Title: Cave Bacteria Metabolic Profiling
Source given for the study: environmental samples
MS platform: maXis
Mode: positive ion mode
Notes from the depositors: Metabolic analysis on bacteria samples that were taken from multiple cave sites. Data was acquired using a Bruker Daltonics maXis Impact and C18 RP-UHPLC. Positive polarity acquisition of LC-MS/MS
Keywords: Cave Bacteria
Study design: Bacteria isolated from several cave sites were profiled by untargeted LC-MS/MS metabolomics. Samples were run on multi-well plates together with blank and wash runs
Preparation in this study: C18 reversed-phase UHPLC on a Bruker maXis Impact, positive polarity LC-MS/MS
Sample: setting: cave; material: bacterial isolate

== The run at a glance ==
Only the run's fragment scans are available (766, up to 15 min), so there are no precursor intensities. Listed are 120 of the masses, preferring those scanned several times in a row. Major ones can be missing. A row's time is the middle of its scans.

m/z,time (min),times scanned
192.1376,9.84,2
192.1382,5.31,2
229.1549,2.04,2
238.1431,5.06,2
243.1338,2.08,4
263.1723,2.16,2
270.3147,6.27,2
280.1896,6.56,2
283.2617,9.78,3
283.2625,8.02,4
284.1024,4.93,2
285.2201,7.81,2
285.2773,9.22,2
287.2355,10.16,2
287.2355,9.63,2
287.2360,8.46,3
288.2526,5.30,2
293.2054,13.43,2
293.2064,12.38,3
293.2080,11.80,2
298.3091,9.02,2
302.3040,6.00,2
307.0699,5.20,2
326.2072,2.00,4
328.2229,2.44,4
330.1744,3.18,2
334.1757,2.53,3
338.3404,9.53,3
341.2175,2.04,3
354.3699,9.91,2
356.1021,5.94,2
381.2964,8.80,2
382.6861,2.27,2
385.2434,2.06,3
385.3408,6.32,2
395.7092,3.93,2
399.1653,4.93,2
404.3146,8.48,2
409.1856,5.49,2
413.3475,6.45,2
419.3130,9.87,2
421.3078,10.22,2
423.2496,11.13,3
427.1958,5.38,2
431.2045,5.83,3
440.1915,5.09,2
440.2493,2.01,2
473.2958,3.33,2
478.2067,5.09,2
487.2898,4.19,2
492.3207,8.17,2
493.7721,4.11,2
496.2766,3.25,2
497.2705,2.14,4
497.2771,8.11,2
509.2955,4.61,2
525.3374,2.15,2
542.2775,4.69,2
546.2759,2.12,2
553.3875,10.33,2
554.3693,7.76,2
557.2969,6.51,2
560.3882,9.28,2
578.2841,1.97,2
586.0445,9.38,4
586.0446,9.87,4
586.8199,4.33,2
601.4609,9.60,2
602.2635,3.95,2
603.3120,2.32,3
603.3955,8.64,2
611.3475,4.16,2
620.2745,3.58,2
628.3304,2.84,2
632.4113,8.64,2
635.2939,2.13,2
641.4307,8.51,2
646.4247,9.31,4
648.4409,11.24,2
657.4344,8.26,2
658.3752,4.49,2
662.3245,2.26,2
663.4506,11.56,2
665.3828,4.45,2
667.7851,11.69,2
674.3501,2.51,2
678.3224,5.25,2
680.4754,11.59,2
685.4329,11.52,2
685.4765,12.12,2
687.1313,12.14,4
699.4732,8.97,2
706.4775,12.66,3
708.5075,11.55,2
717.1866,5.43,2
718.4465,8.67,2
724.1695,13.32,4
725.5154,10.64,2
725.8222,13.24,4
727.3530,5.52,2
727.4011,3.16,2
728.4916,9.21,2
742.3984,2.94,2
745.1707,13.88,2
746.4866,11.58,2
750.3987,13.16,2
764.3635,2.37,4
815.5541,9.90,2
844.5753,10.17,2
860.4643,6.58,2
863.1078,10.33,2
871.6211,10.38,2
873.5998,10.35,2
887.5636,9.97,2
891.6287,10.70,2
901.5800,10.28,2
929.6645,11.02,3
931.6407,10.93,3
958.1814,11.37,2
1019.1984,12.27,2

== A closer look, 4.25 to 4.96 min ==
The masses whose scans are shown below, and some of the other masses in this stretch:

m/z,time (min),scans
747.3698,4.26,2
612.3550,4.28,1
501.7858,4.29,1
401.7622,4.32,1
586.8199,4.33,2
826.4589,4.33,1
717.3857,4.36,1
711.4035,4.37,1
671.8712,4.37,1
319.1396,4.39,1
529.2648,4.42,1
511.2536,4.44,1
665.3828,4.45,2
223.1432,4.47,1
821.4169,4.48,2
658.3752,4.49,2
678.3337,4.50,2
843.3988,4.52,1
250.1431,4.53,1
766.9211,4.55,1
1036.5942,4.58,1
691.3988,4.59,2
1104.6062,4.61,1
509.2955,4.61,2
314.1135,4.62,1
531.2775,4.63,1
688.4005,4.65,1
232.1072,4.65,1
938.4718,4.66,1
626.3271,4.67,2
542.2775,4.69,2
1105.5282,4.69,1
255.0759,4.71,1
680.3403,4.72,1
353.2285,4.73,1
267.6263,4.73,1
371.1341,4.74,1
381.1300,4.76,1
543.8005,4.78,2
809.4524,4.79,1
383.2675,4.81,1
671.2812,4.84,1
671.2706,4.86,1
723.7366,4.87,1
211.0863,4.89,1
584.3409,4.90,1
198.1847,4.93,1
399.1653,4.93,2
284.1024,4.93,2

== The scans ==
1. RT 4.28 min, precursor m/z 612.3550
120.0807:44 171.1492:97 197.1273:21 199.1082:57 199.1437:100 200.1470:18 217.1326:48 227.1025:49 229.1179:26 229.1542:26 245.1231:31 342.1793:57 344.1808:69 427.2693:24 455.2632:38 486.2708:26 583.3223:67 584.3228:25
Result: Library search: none. No confident formula.

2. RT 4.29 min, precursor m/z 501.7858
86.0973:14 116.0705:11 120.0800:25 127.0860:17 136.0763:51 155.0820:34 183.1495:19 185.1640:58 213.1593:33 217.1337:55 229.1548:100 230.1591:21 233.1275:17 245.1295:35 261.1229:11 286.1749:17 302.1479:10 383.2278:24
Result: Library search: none. No confident formula. Low-mass fragments fit 116.0705 C5H10NO2+, 86.0973 C5H12N+.

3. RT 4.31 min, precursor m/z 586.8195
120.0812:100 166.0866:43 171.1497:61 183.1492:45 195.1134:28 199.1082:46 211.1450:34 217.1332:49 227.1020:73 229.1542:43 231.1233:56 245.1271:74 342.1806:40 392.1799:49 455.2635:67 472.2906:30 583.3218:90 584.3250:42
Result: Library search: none. No confident formula.

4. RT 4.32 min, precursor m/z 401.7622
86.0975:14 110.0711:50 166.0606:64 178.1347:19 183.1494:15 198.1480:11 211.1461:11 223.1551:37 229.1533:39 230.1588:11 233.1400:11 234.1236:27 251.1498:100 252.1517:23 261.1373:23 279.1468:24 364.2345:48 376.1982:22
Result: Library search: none. No confident formula. Low-mass fragments fit 86.0975 C5H12N+.

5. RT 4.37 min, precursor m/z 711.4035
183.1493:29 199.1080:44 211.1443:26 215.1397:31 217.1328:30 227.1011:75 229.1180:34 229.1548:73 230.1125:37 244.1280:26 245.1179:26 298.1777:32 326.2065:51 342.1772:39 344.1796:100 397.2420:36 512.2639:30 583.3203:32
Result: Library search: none. No confident formula.

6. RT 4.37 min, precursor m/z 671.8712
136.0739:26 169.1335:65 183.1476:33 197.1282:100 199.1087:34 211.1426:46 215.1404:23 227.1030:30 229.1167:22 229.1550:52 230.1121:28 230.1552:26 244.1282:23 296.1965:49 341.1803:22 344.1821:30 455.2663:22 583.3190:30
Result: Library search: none. No confident formula.

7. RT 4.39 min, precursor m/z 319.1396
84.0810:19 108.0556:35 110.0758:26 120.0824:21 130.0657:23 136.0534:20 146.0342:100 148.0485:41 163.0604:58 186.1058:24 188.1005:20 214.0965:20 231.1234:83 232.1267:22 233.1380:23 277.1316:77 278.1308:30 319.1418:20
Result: Ion formula probably C15H19N4O4+. A better scan would help confirm this. (p = 0.86).
Peaks:
  84.0810 C5H10N+
  108.0556 C5H6N3+
  120.0824 C8H10N+
  130.0657 C9H8N+
  146.0342 C7H4N3O+
  163.0604 C7H7N4O+
  214.0965 C12H12N3O+
  231.1234 C12H15N4O+
  233.1380 C12H17N4O+
  277.1316 C13H17N4O3+
  319.1418 C15H19N4O4+ (precursor)

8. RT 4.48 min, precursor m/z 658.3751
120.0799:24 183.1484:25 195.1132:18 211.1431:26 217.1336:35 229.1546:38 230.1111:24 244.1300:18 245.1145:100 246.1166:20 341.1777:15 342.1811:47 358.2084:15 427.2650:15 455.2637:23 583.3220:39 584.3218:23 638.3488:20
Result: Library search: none. No confident formula.

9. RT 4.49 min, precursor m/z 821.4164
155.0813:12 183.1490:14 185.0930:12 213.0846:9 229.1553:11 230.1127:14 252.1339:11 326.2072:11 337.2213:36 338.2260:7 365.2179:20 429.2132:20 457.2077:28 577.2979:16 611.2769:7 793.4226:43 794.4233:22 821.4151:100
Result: Ion C41H57N8O10+, likely [M+H]+ of C41H56N8O10; structure open. (p = 0.79).
Peaks:
  155.0813 C7H11N2O2+
  183.1490 C10H19N2O+
  185.0930 C8H13N2O3+
  229.1553 C11H21N2O3+
  252.1339 C12H18N3O3+
  793.4226 C40H57N8O9+
  821.4151 C41H57N8O10+ (precursor)

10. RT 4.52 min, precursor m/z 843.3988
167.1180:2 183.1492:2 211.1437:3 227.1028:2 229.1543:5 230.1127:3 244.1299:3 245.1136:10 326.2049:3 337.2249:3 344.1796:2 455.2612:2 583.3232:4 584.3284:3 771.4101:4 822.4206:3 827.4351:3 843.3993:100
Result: Appears at about the same time as scan 9, and the two masses fit one molecule, C41H56N8O10, as [M+H]+ there and [M+Na]+ here. The ion is then C41H56N8NaO10+.
Peaks:
  167.1180 C9H15N2O+
  183.1492 C10H19N2O+
  843.3993 C41H56N8NaO10+ (precursor)

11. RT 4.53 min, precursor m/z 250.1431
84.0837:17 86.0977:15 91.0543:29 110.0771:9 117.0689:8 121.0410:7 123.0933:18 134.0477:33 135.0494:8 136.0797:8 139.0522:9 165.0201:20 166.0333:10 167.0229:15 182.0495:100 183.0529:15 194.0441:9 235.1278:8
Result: Ion formula probably C14H20NO3+. A better scan would help confirm this. Some main peaks are unassigned, so the spectrum may be mixed.

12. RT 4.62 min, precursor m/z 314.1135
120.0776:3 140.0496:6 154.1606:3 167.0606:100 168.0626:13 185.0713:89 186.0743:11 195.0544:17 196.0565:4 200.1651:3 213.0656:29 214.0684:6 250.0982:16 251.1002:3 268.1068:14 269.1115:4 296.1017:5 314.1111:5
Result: [M+H]+ of C16H15N3O4; best candidate, uncertain: CC(O)C(NC(=O)c1cc2c(cn1)[nH]c1ccccc12)C(=O)O. (p = 0.61).
Chance of each structure for C16H15N3O4 [M+H]+:
  CC(O)C(NC(=O)c1cc2c(cn1)[nH]c1ccccc12)C(=O)O (0.61)
  CC(O)C(NC(=O)c1nccc2c1[nH]c1ccccc12)C(=O)O (in silico) (0.04)
  other (0.35)
Peaks:
  140.0496 C10H6N+
  167.0606 C11H7N2+
  185.0713 C11H9N2O+
  195.0544 C12H7N2O+
  213.0656 C12H9N2O2+
  250.0982 C15H12N3O+
  268.1068 C15H14N3O2+
  296.1017 C16H14N3O3+
  314.1111 C16H16N3O4+ (precursor)

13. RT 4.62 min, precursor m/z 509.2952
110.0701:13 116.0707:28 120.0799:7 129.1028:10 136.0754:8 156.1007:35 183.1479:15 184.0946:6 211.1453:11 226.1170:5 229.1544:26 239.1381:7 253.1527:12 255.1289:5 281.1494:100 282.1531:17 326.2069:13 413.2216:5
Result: Ion C25H41N4O7+, likely [M+H]+ of C25H40N4O7; structure open. (p = 0.86). Class: Polypeptides. A better scan would help confirm this.
Peaks:
  110.0701 C5H8N3+
  116.0707 C5H10NO2+
  120.0799 C8H10N+
  129.1028 C6H13N2O+
  136.0754 C8H10NO+
  183.1479 C10H19N2O+
  184.0946 C4H14N3O5+
  211.1453 C11H19N2O2+
  226.1170 C10H16N3O3+
  229.1544 C11H21N2O3+
  239.1381 C12H19N2O3+
  255.1289 C7H19N4O6+
  281.1494 C14H21N2O4+
  326.2069 C16H28N3O4+
  413.2216 C22H29N4O4+

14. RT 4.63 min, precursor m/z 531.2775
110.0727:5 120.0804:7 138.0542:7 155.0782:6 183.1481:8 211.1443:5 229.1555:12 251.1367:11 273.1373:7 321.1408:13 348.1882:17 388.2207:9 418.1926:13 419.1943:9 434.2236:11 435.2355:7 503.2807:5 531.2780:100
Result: Elutes with scan 13, and the two masses fit one molecule, C25H40N4O7, as [M+H]+ there and [M+Na]+ here. The ion is then C25H40N4NaO7+.
Peaks:
  434.2236 C20H33N3NaO6+
  503.2807 C24H40N4NaO6+
  531.2780 C25H40N4NaO7+ (precursor)

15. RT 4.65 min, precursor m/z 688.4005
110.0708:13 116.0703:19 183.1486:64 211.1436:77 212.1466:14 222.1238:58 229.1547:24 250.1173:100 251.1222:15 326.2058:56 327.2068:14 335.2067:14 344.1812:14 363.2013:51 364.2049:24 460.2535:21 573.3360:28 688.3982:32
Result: Ion formula probably C34H54N7O8+. (p = 0.54).
Peaks:
  110.0708 C5H8N3+
  116.0703 C5H10NO2+
  183.1486 C10H19N2O+
  211.1436 C11H19N2O2+
  222.1238 C11H16N3O2+
  229.1547 C11H21N2O3+
  688.3982 C34H54N7O8+ (precursor)

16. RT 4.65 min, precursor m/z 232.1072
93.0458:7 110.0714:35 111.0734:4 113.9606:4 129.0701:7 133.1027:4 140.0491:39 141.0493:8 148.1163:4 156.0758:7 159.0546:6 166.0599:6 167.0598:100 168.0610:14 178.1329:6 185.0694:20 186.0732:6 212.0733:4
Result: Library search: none. Ranked ion formulas (unconfirmed): C12H14N3O2+ 0.75. Top candidate: [M+H]+ of C12H13N3O2. If C12H14N3O2+: fragment formulas: 185.0694 C11H9N2O+, 167.0598 C11H7N2+, 166.0599 C7H8N3O2+, 159.0546 C9H7N2O+, 156.0758 C6H10N3O2+, 140.0491 C10H6N+, 133.1027 C10H13+, 129.0701 C10H9+, 110.0714 C5H8N3+, 93.0458 C5H5N2+.

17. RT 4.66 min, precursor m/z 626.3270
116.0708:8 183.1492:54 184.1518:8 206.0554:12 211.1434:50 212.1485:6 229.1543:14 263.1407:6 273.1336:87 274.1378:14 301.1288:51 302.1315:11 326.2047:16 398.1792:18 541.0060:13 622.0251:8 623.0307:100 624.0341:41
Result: Ion C31H44N7O7+, likely [M+H]+ of C31H43N7O7; structure open. (p = 0.94).
Peaks:
  116.0708 C5H10NO2+
  183.1492 C10H19N2O+
  206.0554 C9H8N3O3+
  211.1434 C11H19N2O2+
  229.1543 C11H21N2O3+

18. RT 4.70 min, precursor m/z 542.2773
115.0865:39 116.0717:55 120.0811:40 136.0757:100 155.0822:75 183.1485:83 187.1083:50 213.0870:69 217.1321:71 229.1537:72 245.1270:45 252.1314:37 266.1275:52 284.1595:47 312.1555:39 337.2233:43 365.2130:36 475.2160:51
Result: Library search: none. No confident formula. Low-mass fragments fit 116.0717 C5H10NO2+, 115.0865 C5H11N2O+.

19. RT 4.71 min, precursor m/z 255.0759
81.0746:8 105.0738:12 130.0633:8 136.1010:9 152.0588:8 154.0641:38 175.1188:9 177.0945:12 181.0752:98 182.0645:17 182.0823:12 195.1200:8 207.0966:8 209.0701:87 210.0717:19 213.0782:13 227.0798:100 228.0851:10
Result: Ion C14H11N2O3+, likely [M+H]+ of C14H10N2O3; structure open. (p = 0.83).
Peaks:
  154.0641 C11H8N+
  181.0752 C12H9N2+
  209.0701 C13H9N2O+
  227.0798 C13H11N2O2+

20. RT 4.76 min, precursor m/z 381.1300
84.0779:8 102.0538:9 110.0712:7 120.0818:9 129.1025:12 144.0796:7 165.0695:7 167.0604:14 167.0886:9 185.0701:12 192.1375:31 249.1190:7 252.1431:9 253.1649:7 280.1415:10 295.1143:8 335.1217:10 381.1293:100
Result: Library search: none. No confident formula. Low-mass fragments fit 102.0538 C4H8NO2+.

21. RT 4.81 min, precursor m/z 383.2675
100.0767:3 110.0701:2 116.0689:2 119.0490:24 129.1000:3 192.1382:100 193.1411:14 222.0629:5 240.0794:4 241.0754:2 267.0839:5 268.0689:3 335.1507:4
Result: [2M+H]+ of C12H17NO; best candidate, uncertain: DEET, CCN(CC)C(=O)c1cccc(C)c1. Another ion of the same compound would help confirm this. (p = 0.55).
Peaks:
  119.0490 C8H7O+
  192.1382 C12H18NO+

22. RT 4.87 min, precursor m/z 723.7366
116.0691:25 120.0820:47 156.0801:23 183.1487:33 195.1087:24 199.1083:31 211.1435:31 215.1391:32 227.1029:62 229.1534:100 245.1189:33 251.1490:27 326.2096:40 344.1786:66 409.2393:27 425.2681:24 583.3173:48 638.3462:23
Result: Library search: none. No confident formula. Low-mass fragments fit 116.0691 C5H10NO2+.

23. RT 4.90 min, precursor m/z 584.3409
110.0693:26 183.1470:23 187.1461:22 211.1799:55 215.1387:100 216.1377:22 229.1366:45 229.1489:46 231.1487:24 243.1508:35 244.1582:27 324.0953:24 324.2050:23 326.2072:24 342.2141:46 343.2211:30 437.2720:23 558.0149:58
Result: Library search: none. No confident formula.

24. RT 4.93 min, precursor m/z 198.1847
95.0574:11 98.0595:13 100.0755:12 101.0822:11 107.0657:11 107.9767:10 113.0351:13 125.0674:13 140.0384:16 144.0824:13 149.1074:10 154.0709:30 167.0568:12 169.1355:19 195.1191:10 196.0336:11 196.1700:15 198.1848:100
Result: Ion formula probably C12H24NO+. Some main peaks are unassigned, so the spectrum may be mixed.

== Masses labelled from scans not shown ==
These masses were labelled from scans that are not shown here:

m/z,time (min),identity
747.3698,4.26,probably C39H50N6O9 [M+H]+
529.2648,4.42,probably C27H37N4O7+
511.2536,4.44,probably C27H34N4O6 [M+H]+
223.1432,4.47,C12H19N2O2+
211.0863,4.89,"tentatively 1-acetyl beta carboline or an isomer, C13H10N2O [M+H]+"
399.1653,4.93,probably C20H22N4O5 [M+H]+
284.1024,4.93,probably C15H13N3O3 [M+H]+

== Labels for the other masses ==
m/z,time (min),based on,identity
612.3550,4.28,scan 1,not assigned
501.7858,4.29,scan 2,not assigned
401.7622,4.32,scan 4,not assigned
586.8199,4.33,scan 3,not assigned
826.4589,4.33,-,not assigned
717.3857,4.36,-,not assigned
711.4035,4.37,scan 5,not assigned
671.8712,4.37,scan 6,not assigned
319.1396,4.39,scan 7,tentatively C15H19N4O4+
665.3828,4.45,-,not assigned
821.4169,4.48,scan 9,probably C41H56N8O10 [M+H]+
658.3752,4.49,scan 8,not assigned
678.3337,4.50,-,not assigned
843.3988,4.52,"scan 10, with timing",probably [M+Na]+ of the molecule that gives 821.4169 (C41H56N8O10)
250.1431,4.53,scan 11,tentatively C14H20NO3+ (the spectrum may be mixed)
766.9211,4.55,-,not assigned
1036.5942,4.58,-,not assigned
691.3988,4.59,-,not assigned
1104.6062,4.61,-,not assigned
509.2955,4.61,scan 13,probably C25H40N4O7 [M+H]+
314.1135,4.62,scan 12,"tentatively CC(O)C(NC(=O)c1cc2c(cn1)[nH]c1ccccc12)C(=O)O, C16H15N3O4 [M+H]+"
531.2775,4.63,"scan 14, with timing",probably [M+Na]+ of the molecule that gives 509.2955 (C25H40N4O7)
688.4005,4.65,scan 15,tentatively C34H54N7O8+
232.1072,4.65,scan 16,not assigned
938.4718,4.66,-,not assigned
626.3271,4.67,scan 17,probably C31H43N7O7 [M+H]+
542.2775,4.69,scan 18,not assigned
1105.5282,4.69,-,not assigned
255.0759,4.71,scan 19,probably C14H10N2O3 [M+H]+
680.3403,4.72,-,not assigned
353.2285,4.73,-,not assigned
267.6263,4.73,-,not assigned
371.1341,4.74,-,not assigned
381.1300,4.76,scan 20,not assigned
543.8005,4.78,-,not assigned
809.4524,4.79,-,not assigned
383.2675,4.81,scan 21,"tentatively DEET, C12H17NO [2M+H]+"
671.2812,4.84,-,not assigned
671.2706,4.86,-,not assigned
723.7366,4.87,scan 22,not assigned
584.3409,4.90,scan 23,not assigned
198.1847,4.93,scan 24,tentatively C12H24NO+ (the spectrum may be mixed)

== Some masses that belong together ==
- At 4.48 min, 2 masses probably come from one molecule, C41H56N8O10: 821.4169 [M+H]+ and 843.3988 [M+Na]+.
- At 4.61 min, 2 masses probably come from one molecule, C25H40N4O7: 509.2955 [M+H]+ and 531.2775 [M+Na]+.